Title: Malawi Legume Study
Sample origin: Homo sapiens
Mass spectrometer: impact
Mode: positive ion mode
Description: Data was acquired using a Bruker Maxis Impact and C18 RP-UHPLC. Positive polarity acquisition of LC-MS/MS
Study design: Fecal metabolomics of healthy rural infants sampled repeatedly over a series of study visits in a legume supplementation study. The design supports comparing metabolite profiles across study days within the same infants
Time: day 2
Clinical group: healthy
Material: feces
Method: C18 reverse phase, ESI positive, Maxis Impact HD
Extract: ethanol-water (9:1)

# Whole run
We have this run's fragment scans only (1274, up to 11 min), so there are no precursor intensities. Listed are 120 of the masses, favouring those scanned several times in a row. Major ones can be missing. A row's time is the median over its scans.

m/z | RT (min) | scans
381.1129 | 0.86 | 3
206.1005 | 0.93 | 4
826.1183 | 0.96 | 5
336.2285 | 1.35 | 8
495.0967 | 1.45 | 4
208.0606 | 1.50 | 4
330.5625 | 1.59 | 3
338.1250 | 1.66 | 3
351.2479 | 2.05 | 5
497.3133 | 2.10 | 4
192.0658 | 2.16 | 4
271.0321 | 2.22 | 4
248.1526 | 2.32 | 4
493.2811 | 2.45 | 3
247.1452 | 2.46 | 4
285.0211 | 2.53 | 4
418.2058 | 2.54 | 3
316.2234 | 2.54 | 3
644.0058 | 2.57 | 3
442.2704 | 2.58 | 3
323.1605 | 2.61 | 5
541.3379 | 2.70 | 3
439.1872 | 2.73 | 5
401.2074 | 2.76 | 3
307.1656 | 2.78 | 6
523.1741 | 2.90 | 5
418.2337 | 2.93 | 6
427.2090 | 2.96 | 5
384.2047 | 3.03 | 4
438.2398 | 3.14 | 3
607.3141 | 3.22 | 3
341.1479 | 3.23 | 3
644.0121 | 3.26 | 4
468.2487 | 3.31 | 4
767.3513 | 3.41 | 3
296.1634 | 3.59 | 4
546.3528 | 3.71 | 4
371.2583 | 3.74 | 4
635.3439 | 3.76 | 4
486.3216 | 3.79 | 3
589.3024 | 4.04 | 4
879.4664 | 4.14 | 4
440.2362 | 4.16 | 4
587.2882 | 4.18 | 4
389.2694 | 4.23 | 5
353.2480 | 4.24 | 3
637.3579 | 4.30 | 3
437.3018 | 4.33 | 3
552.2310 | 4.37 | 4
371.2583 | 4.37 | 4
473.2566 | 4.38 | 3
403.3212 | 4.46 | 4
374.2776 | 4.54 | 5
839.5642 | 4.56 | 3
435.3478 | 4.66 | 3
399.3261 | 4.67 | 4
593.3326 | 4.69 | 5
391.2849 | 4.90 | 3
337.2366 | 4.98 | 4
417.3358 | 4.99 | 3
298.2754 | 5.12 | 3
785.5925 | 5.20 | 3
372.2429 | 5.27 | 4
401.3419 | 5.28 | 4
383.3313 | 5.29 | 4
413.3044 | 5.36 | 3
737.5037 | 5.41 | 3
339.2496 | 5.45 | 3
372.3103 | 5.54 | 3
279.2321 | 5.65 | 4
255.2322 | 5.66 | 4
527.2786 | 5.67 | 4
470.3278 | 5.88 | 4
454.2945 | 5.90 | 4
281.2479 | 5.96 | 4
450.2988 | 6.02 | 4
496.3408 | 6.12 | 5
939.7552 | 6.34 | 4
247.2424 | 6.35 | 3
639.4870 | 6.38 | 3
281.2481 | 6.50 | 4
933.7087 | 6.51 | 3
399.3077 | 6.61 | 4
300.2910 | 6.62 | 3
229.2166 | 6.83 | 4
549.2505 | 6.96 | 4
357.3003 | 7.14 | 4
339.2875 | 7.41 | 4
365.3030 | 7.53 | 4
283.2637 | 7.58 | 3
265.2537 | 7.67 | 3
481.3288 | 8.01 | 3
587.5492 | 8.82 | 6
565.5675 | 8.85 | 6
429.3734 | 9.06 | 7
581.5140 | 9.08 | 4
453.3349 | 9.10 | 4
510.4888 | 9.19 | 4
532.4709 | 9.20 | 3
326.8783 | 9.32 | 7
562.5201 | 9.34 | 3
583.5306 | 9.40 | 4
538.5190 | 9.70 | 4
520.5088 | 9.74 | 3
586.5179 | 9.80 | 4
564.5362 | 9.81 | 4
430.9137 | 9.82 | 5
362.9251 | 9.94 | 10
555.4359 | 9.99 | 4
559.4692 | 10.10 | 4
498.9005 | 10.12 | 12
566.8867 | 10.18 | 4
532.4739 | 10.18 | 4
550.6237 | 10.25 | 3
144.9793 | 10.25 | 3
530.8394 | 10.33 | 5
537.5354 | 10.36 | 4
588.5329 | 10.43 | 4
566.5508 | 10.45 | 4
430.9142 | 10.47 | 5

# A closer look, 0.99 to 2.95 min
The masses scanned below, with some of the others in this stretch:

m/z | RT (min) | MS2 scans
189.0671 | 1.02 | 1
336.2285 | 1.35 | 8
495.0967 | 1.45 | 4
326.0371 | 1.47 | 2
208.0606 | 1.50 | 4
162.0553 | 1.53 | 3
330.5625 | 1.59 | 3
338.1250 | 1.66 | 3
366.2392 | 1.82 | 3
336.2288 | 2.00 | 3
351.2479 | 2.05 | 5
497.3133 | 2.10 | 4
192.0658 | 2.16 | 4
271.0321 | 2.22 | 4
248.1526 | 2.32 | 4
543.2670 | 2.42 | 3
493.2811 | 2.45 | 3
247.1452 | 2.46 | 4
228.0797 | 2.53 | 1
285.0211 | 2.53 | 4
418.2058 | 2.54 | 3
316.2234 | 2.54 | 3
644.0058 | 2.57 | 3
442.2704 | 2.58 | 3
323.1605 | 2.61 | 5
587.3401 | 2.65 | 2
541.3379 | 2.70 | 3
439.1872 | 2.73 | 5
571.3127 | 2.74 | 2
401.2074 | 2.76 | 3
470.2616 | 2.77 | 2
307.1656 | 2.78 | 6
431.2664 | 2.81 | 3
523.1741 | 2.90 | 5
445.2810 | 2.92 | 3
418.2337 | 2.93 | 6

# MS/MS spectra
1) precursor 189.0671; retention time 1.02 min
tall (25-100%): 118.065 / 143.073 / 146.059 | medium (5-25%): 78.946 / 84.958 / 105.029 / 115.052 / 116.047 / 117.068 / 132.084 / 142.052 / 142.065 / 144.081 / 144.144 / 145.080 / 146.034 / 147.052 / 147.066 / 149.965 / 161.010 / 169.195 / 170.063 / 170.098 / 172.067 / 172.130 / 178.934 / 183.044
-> Fragments with one fitting formula: 142.065 C10H8N+, 118.065 C8H8N+.

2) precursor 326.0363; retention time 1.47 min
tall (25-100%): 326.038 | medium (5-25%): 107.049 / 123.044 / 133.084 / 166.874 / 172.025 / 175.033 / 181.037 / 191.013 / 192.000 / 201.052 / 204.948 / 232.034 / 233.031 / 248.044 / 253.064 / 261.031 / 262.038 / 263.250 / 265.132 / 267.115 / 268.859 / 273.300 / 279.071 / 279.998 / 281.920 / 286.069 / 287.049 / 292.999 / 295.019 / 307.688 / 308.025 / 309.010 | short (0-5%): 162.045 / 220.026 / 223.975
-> Best ion formula, uncertain: C11H12N5O3S2+. A better scan would help confirm this.

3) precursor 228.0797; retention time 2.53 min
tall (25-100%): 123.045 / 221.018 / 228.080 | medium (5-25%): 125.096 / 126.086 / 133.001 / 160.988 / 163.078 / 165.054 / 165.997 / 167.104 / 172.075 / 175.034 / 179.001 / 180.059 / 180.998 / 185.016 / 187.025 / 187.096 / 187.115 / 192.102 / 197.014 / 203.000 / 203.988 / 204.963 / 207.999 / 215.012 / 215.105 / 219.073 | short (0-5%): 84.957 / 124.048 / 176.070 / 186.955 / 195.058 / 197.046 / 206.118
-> Losses from the precursor: HCl to 192.102. Fragments with one fitting formula: 125.096 C8H13O+, 123.045 C7H7O2+.

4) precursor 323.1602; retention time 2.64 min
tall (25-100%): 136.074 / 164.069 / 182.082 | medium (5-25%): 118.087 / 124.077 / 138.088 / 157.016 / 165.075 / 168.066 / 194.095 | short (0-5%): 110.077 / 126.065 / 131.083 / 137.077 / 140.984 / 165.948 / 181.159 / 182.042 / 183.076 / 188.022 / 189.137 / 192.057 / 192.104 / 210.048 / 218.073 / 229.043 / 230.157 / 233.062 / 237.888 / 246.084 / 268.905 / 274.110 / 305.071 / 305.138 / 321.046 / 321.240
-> Best ion formula, uncertain: C16H23N2O5+. A better scan would help confirm this.

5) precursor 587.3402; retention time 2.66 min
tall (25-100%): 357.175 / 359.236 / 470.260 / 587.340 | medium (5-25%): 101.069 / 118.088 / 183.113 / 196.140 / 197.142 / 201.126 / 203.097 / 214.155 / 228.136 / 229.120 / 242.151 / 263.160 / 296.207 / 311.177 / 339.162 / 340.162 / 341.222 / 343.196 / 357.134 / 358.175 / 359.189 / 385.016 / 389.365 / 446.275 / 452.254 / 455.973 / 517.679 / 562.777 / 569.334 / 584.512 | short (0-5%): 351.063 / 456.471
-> Best ion formula, uncertain: C26H47N6O9+. Class: Carboxylic acids and derivatives.
Candidates for C26H46N6O9 [M+H]+, with the chance of each:
CCC(C)C(NC(=O)C(CCC(N)=O)NC(=O)C(CCC(N)=O)NC(=O)OC(C)(C)C)C(=O)NC(C(=O)O)C(C)C (0.05)
CC(C)CC(NC(=O)C(N)CC(=O)O)C(=O)NC(CCC(N)=O)C(=O)NC(CC(C)C)C(=O)NC(C(=O)O)C(C)C (in silico) (0.04)
CCC(C)C(NC(=O)C(CCC(N)=O)NC(=O)C(CC(C)C)NC(=O)C(N)CC(=O)O)C(=O)NC(C(=O)O)C(C)C (in silico) (0.03)
not listed (0.88)
Peaks:
183.113 = C9H15N2O2+
196.140 = C5H18N5O3+
201.126 = C14H17O+
214.155 = C10H20N3O2+
229.120 = C11H13N6+
242.151 = C11H20N3O3+
263.160 = C11H23N2O5+
339.162 = C10H23N6O7+
357.175 = C15H25N4O6+
359.189 = C10H27N6O8+
359.236 = C24H29N3+•
389.365 = C24H45N4+ (C2H2N2O9 lost)
452.254 = C24H32N6O3+•
470.260 = C21H36N5O7+ (C5H11NO2 lost)
587.340 = C26H47N6O9+ precursor

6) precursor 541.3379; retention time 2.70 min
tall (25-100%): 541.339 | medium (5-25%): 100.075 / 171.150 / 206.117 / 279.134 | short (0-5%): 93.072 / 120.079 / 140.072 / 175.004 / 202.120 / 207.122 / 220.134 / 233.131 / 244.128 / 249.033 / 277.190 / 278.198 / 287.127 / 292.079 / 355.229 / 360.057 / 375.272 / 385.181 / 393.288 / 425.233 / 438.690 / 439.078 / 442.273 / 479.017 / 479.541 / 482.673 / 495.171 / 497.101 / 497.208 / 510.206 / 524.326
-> Best ion formula, uncertain: C30H45N4O5+. A better scan would help confirm this.
Peaks:
171.150 = C9H19N2O+
206.117 = C12H16NO2+
220.134 = C13H18NO2+
277.190 = C16H25N2O2+
278.198 = C16H26N2O2+•
279.134 = C14H19N2O4+
287.127 = C17H19O4+
393.288 = C23H39NO4+•
541.339 = C30H45N4O5+ precursor

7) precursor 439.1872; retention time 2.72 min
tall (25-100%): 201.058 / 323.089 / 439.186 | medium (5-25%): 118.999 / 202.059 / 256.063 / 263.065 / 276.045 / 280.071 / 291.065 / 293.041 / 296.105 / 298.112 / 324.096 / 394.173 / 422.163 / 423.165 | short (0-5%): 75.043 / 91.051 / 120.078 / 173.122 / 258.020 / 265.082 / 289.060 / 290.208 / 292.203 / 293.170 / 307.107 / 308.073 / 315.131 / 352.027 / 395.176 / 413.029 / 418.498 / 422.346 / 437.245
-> Best ion formula, uncertain: C24H27N2O6+. A better scan would help confirm this.

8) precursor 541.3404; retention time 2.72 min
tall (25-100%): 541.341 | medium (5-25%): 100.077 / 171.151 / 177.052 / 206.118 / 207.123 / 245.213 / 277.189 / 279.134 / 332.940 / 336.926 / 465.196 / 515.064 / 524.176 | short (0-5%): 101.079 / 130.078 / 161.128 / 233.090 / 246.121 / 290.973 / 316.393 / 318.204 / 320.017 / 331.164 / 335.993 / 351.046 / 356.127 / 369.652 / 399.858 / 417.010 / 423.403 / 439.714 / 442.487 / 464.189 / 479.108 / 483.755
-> Best ion formula, uncertain: C30H45N4O5+. A better scan would help confirm this.

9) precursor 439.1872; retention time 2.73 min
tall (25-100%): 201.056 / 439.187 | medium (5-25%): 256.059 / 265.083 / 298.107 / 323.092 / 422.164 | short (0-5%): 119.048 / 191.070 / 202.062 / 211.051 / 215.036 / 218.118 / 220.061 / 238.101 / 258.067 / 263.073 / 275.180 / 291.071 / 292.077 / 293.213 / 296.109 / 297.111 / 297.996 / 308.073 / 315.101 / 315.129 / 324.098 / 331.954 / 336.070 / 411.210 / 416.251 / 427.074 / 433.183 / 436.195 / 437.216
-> Best ion formula, uncertain: C24H27N2O6+. A better scan would help confirm this.

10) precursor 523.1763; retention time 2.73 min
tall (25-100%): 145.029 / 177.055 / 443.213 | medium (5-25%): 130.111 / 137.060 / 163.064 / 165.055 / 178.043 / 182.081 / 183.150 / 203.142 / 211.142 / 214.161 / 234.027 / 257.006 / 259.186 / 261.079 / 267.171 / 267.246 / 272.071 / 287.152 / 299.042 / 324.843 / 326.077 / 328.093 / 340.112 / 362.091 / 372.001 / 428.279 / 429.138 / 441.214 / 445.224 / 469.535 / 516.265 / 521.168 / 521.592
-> C24H31N2O9S+; most likely C24H30N2O9S as [M+H]+. No structure assigned. Class: Cinnamic acids and derivatives. A better scan would help confirm this.
Candidates for C24H30N2O9S [M+H]+, with the chance of each:
COc1cc(CCC(=O)NCCCCNC(=O)C=Cc2ccc(OS(=O)(=O)O)c(OC)c2)ccc1O (in silico) (0.15)
not listed (0.85)
Peaks:
137.060 = C8H9O2+
145.029 = C9H5O2+
165.055 = C9H9O3+
177.055 = C10H9O3+
182.081 = C9H12NO3+
183.150 = C10H19N2O+
261.079 = C11H17O5S+
267.171 = C14H23N2O3+
299.042 = C9H15O9S+
362.091 = C14H20NO8S+ (C10H11NO lost)
429.138 = C23H25O6S+ (CH6N2O3 lost)

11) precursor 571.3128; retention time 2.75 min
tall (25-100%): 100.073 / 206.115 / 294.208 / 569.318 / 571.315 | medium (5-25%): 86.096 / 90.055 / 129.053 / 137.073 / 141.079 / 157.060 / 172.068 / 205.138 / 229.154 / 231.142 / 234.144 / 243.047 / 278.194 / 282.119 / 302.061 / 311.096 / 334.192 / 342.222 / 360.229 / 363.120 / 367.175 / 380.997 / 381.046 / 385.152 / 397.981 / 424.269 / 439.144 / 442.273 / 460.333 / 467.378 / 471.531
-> Fragments with one fitting formula: 157.060 C6H9N2O3+, 90.055 C3H8NO2+.

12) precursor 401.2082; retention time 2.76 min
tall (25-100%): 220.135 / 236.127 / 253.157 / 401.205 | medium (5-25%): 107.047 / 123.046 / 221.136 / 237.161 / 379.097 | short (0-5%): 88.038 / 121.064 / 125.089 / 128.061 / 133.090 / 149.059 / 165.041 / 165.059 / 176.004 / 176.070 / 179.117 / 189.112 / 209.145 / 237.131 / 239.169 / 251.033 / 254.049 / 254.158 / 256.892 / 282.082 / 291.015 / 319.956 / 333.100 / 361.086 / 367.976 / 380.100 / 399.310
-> Fragments with one fitting formula: 165.041 C6H5N4O2+, 121.064 C8H9O+.

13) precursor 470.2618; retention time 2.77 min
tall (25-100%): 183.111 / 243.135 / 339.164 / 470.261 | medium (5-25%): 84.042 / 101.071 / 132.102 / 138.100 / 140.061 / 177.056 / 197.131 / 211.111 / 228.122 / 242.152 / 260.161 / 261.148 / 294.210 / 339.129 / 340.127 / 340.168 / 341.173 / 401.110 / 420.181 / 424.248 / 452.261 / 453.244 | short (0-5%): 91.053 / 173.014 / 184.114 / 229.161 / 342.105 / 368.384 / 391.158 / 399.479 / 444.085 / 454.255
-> C21H36N5O7+; most likely C21H35N5O7 as [M+H]+. No structure assigned.

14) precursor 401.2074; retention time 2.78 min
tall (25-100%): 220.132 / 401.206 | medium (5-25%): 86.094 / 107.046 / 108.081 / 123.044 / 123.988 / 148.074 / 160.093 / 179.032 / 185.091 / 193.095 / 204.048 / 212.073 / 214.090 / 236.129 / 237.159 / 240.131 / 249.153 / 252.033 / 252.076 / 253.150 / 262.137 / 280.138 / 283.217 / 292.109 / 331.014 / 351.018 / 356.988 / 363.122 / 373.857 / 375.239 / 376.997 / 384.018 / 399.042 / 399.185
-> Composition C22H29N2O5+; not identified further. A better scan would help confirm this.

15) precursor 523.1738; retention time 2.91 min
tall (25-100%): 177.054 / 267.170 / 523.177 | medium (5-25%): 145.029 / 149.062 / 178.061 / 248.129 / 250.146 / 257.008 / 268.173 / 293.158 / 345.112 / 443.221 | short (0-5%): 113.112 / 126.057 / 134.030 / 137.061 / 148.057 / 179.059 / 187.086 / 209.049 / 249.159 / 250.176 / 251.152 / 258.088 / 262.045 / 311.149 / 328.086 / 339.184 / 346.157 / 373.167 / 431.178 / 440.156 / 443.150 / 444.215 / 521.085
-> C24H31N2O9S+; most likely C24H30N2O9S as [M+H]+. No structure assigned. Class: Cinnamic acids and derivatives. A better scan would help confirm this.
Candidates for C24H30N2O9S [M+H]+, with the chance of each:
COc1cc(CCC(=O)NCCCCNC(=O)C=Cc2ccc(OS(=O)(=O)O)c(OC)c2)ccc1O (in silico) (0.15)
not listed (0.85)
Peaks:
149.062 = C6H13O2S+
177.054 = C10H9O3+
187.086 = C11H11N2O+
248.129 = C14H18NO3+
267.170 = C14H23N2O3+
293.158 = C17H25O2S+
523.177 = C24H31N2O9S+ precursor

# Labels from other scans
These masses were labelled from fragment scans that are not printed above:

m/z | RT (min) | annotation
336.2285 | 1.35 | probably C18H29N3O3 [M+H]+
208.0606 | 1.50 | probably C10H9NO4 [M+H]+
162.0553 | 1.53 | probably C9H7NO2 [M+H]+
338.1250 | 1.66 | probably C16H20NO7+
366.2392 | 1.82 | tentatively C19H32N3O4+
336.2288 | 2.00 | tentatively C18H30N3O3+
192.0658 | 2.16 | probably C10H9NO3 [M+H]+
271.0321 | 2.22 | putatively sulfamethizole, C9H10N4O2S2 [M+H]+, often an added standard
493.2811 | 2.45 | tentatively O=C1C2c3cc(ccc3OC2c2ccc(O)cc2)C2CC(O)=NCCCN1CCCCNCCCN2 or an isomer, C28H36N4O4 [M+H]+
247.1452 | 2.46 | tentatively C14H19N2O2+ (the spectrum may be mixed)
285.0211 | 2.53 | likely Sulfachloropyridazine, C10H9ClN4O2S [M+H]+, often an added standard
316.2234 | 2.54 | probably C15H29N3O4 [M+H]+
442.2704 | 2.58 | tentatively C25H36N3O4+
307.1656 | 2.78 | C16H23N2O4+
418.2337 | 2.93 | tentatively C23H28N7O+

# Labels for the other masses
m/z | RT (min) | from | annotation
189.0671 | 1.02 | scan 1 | unlabelled
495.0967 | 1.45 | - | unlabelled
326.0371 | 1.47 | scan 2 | tentatively C11H12N5O3S2+
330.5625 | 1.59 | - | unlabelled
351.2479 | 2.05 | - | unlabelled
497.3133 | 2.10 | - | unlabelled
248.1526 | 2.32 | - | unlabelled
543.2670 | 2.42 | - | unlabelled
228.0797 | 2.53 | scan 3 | unlabelled
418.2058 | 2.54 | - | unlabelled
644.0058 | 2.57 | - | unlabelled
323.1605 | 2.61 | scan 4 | tentatively C16H23N2O5+
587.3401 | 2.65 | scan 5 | tentatively C26H47N6O9+
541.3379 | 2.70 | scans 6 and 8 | tentatively C30H45N4O5+
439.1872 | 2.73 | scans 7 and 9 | tentatively C24H27N2O6+
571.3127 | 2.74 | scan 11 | unlabelled
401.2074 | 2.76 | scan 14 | probably C22H29N2O5+
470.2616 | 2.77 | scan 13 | probably C21H35N5O7 [M+H]+
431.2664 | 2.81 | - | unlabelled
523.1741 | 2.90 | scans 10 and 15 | probably C24H30N2O9S [M+H]+
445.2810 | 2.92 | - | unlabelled